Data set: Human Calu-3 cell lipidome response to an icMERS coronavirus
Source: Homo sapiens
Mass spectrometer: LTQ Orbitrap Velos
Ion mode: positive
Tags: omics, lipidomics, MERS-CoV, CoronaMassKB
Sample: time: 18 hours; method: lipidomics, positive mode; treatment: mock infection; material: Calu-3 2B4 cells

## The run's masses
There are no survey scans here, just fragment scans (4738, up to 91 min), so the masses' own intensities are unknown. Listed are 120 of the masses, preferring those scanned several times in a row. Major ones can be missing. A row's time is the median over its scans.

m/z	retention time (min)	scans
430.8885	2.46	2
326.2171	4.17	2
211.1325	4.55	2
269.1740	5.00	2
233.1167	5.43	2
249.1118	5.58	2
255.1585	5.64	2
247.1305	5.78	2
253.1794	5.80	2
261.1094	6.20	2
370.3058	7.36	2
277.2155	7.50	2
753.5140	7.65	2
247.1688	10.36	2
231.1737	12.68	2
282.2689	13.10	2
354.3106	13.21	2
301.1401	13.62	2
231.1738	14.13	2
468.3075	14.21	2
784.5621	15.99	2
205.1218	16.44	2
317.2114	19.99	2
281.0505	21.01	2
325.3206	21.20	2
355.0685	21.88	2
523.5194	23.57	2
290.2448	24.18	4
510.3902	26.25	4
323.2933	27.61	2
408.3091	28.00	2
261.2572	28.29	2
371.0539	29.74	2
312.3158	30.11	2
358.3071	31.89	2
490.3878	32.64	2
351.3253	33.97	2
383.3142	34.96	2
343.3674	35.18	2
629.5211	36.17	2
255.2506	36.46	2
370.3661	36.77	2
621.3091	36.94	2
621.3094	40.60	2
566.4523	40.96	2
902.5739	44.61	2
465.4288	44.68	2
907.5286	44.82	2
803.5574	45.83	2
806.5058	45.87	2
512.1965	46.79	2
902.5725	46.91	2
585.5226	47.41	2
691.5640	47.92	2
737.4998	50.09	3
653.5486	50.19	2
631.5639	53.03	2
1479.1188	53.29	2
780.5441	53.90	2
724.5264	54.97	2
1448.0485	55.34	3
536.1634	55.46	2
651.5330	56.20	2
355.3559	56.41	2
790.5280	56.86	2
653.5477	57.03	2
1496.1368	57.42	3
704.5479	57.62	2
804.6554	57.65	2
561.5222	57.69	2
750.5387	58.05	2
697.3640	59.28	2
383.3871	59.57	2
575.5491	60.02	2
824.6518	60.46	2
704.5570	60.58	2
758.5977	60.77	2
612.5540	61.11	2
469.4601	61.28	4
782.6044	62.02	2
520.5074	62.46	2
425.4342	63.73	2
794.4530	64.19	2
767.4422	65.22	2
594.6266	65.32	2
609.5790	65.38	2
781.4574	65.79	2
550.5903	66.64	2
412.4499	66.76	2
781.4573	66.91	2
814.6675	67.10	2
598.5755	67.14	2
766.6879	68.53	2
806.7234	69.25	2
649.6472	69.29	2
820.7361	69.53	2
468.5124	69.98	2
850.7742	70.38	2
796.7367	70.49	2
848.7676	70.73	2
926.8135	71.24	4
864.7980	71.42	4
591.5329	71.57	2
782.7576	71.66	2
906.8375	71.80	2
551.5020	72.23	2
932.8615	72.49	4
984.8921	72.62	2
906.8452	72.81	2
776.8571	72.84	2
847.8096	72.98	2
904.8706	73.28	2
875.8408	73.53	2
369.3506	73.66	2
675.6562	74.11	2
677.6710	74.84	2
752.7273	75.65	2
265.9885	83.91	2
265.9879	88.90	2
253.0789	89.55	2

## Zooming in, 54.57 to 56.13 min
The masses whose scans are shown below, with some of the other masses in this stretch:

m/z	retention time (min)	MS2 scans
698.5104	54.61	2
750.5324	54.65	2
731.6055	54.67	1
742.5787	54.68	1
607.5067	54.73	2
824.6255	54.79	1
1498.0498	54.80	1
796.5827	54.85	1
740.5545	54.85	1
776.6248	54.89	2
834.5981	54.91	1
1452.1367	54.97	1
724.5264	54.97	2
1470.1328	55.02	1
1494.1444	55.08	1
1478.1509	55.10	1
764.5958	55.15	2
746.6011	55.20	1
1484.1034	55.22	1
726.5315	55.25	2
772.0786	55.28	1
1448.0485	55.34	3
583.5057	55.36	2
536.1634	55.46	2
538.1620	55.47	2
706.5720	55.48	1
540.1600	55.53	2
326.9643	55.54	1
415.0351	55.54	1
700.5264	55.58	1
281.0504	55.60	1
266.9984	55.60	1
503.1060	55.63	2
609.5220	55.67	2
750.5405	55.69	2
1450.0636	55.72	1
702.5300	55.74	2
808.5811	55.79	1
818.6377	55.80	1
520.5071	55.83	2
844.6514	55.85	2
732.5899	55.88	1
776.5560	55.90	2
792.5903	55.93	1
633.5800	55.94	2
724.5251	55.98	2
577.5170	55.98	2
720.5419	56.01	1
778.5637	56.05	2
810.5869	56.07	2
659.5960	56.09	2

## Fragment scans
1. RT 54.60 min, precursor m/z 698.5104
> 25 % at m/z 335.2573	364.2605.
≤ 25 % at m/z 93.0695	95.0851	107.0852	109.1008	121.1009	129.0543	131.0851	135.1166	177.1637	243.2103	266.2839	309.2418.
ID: The ion is C39H73NO7P+. Class: Glycerophospholipids.
Peaks:
- 93.0695 C7H9+
- 95.0851 C7H11+
- 107.0852 C8H11+
- 109.1008 C8H13+
- 121.1009 C9H13+
- 129.0543 C6H9O3+
- 131.0851 C10H11+
- 135.1166 C10H15+
- 177.1637 C13H21+
- 243.2103 C18H27+
- 266.2839 C18H36N+
- 309.2418 C19H33O3+
- 335.2573 C21H35O3+
- 364.2605 C18H39NO4P+

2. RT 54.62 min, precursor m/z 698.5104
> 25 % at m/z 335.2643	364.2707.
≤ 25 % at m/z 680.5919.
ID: Ion formula probably C39H73NO7P+.

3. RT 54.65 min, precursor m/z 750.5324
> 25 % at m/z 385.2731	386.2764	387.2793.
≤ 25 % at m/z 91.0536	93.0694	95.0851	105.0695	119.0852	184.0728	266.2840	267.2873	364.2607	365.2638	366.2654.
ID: Small ions: 119.0852 C9H11+, 105.0695 C8H9+, 95.0851 C7H11+, 93.0694 C7H9+, 91.0536 C7H7+.

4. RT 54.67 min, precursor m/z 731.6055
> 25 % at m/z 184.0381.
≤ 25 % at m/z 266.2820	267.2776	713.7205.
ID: The ion is C41H84N2O6P+. This scan alone may not settle the call.

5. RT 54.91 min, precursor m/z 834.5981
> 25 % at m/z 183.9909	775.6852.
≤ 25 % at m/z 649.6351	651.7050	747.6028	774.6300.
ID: Ion formula probably C48H85NO8P+. This scan alone may not settle the call.
Peaks:
- 183.9909 C7H5O4P+•
- 747.6028 C46H84O5P+

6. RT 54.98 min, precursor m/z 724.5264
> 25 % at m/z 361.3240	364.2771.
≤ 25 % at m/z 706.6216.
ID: Ion formula probably C41H75NO7P+. Class: Glycerophospholipids. This scan alone may not settle the call.

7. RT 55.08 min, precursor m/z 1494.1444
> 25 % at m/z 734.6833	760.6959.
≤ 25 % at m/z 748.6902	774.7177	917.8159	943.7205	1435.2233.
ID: Ion formula probably C80H164N2NaO16P2+. This ion alone may not settle the call. Some main peaks are unassigned, so the spectrum may be mixed.

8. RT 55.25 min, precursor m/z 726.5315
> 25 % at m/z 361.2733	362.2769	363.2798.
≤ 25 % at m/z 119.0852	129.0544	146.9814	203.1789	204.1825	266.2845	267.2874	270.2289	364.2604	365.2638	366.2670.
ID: Ion formula probably C41H75NO7P+. The selected precursor is its M+2 isotope peak.

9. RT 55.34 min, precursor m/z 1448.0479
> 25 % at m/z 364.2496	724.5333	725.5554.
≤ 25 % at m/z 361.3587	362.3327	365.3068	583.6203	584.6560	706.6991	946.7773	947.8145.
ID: The ion is C82H149N2O14P2+. This ion alone may not settle the call. Some main peaks are unassigned, so the spectrum may be mixed.

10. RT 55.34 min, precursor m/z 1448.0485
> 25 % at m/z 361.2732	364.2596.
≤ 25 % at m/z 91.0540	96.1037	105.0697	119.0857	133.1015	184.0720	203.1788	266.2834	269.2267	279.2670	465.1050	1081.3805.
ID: Tentatively the lipid PE O-36:5 (C41H74NO7P, [2M+H]+). This ion alone may not settle the call.
Peaks:
- 91.0540 C7H7+
- 105.0697 C8H9+
- 119.0857 C9H11+
- 133.1015 C10H13+
- 203.1788 C15H23+
- 266.2834 C18H36N+
- 279.2670 C19H35O+
- 361.2732 C23H37O3+
- 364.2596 C18H39NO4P+

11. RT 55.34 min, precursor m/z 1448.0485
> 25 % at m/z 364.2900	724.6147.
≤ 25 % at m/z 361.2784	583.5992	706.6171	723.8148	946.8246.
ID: Ion formula probably C82H149N2O14P2+. This ion alone may not settle the call. Some main peaks are unassigned, so the spectrum may be mixed.

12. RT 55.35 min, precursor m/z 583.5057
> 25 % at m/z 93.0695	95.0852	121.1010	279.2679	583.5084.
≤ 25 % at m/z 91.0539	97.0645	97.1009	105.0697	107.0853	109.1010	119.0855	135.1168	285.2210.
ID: Ion formula probably C39H67O3+.
Peaks:
- 91.0539 C7H7+
- 93.0695 C7H9+
- 95.0852 C7H11+
- 97.0645 C6H9O+
- 97.1009 C7H13+
- 105.0697 C8H9+
- 107.0853 C8H11+
- 109.1010 C8H13+
- 119.0855 C9H11+
- 121.1010 C9H13+
- 135.1168 C10H15+
- 279.2679 C19H35O+
- 285.2210 C20H29O+
- 583.5084 precursor

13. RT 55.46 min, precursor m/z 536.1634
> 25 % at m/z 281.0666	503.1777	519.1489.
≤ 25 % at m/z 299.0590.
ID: Reads as siloxane background ion. This scan alone may not settle the call.

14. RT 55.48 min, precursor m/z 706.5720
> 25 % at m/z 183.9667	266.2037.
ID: Ion formula probably C39H81NO7P+. This scan alone may not settle the call. Some main peaks are unassigned, so the spectrum may be mixed.

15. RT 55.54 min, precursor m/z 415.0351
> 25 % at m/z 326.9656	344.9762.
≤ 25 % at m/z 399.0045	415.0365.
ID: Reads as inorganic or metal-containing ion.

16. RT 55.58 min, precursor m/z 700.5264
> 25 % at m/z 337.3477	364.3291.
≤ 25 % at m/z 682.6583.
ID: Ion formula probably C39H75NO7P+. This scan alone may not settle the call. Some main peaks are unassigned, so the spectrum may be mixed.

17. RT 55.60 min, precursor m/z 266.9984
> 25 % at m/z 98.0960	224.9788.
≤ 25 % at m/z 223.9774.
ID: Reads as inorganic or metal-containing ion. This scan alone may not settle the call.

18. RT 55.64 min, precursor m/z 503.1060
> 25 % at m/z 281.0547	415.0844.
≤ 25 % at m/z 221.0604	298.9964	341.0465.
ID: Reads as siloxane background ion. This scan alone may not settle the call.

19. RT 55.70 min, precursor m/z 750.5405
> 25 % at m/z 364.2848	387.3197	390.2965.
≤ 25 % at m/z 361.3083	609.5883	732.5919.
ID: The ion is C43H77NO7P+. This scan alone may not settle the call.

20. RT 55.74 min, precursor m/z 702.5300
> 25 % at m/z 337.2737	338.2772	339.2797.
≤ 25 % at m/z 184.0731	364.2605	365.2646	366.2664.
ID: Ion formula probably C39H75NO7P+. The selected precursor is its M+2 isotope peak.

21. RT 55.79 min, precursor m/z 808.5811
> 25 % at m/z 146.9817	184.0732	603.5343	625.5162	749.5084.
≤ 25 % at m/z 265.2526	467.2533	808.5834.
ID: Tentatively the lipid PC 36:2 (C44H84NO8P, [M+Na]+). This scan alone may not settle the call.
Peaks:
- 146.9817 C2H5NaO4P+
- 265.2526 C18H33O+
- 467.2533 C23H41NaO6P+
- 603.5343 C39H71O4+
- 749.5084 C41H75NaO8P+
- 808.5834 precursor

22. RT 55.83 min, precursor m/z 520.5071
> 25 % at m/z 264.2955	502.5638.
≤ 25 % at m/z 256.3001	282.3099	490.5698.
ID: The ion is C34H66NO2+. This scan alone may not settle the call. Some main peaks are unassigned, so the spectrum may be mixed.

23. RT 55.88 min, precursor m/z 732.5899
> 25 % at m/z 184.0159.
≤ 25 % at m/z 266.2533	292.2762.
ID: Ion formula probably C41H83NO7P+. This scan alone may not settle the call.
Peaks:
- 184.0159 C7H7NO3P+

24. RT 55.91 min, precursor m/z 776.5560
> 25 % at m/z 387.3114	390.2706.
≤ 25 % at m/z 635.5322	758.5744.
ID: Ion formula probably C45H79NO7P+. This scan alone may not settle the call.

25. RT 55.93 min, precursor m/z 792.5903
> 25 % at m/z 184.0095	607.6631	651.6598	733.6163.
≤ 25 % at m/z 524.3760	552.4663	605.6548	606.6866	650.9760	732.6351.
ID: Ion formula probably C46H83NO7P+. This scan alone may not settle the call. Some main peaks are unassigned, so the spectrum may be mixed.

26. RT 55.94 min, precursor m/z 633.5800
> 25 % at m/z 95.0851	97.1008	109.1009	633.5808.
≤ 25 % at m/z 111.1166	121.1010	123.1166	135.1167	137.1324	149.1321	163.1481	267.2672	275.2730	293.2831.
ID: Ion formula probably C41H77O4+.
Peaks:
- 95.0851 C7H11+
- 97.1008 C7H13+
- 109.1009 C8H13+
- 111.1166 C8H15+
- 121.1010 C9H13+
- 123.1166 C9H15+
- 135.1167 C10H15+
- 137.1324 C10H17+
- 149.1321 C11H17+
- 163.1481 C12H19+
- 267.2672 C18H35O+
- 275.2730 C20H35+
- 293.2831 C20H37O+
- 633.5808 precursor

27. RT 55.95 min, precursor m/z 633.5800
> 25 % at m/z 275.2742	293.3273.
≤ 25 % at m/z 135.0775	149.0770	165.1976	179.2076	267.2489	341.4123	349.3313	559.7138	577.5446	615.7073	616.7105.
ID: Ion formula probably C41H77O4+. Some main peaks are unassigned, so the spectrum may be mixed.

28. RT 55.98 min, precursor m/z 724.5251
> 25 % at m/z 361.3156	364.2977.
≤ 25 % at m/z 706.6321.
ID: The ion is C41H75NO7P+. This scan alone may not settle the call.
Peaks:
- 364.2977 C19H43NO3P+

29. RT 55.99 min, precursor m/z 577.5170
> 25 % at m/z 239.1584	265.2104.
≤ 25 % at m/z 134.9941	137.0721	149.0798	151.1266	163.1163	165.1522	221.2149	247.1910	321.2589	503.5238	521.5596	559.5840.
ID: Ion formula probably C37H69O4+. This scan alone may not settle the call. Some main peaks are unassigned, so the spectrum may be mixed.

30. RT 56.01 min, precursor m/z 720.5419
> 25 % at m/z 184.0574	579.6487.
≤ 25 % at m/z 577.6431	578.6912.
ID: Ion formula probably C39H77NO8P+. The selected precursor is its M+2 isotope peak.

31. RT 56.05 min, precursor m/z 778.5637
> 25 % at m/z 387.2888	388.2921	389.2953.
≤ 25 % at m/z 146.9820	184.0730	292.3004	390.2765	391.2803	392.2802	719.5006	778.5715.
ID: Ion formula probably C45H79NO7P+. The selected precursor is its M+2 isotope peak.

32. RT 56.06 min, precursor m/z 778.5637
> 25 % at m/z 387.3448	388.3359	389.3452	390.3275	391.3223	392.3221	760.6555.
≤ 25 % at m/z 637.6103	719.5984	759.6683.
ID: Tentatively the lipid PE 40:5 (C45H80NO8P, [M+H-H2O]+). The selected precursor is its M+2 isotope peak.

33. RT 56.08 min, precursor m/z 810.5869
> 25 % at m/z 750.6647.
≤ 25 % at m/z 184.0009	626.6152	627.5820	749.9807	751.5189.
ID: Ion formula probably C44H84NNaO8P+. The selected precursor is its M+2 isotope peak.

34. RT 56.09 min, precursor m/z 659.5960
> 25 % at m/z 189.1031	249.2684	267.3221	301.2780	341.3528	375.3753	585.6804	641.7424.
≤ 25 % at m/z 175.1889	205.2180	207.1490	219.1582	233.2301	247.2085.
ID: Ion formula probably C43H79O4+. Some main peaks are unassigned, so the spectrum may be mixed.

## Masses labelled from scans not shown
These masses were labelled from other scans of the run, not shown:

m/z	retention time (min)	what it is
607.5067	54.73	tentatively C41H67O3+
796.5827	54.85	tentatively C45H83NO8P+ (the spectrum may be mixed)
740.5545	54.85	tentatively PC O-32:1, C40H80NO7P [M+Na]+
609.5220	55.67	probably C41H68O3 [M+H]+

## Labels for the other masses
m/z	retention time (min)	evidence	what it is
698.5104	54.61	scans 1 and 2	C39H73NO7P+
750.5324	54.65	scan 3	unknown
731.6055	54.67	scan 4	probably C41H84N2O6P+
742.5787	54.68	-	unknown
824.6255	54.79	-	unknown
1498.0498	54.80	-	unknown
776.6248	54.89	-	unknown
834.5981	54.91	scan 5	tentatively C48H85NO8P+
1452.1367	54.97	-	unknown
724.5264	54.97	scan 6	tentatively C41H75NO7P+
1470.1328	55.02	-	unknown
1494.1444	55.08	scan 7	tentatively C80H164N2NaO16P2+ (the spectrum may be mixed)
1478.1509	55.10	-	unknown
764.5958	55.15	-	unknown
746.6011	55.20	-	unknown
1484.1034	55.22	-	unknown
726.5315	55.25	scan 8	perhaps an isotope peak of C41H75NO7P+
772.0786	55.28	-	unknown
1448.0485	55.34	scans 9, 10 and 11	tentatively PE O-36:5, C41H74NO7P [2M+H]+
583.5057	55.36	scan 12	tentatively C39H67O3+
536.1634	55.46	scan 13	probably a siloxane background ion
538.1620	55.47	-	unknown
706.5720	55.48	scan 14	tentatively C39H81NO7P+ (the spectrum may be mixed)
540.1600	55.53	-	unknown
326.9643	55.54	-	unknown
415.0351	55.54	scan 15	probably an inorganic or metal-containing ion
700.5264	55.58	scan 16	tentatively C39H75NO7P+ (the spectrum may be mixed)
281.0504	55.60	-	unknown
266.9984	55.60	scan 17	probably an inorganic or metal-containing ion
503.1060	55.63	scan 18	probably a siloxane background ion
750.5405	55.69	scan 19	probably C43H77NO7P+
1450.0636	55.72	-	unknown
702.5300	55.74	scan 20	perhaps an isotope peak of C39H75NO7P+
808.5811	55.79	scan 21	tentatively PC 36:2, C44H84NO8P [M+Na]+
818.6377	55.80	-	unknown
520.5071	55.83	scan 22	probably C34H66NO2+ (the spectrum may be mixed)
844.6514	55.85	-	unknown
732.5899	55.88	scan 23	tentatively C41H83NO7P+
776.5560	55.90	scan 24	tentatively C45H79NO7P+
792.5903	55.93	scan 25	tentatively C46H83NO7P+ (the spectrum may be mixed)
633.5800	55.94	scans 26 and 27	tentatively C41H77O4+
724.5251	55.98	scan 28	probably C41H75NO7P+
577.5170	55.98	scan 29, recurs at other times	tentatively C37H69O4+ (the spectrum may be mixed) (perhaps background, or a peak's tail)
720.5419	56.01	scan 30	perhaps an isotope peak of C39H77NO8P+
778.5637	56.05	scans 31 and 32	perhaps an isotope peak of C45H79NO7P+
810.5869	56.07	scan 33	perhaps an isotope peak of C44H84NNaO8P+
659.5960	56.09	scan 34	tentatively C43H79O4+ (the spectrum may be mixed)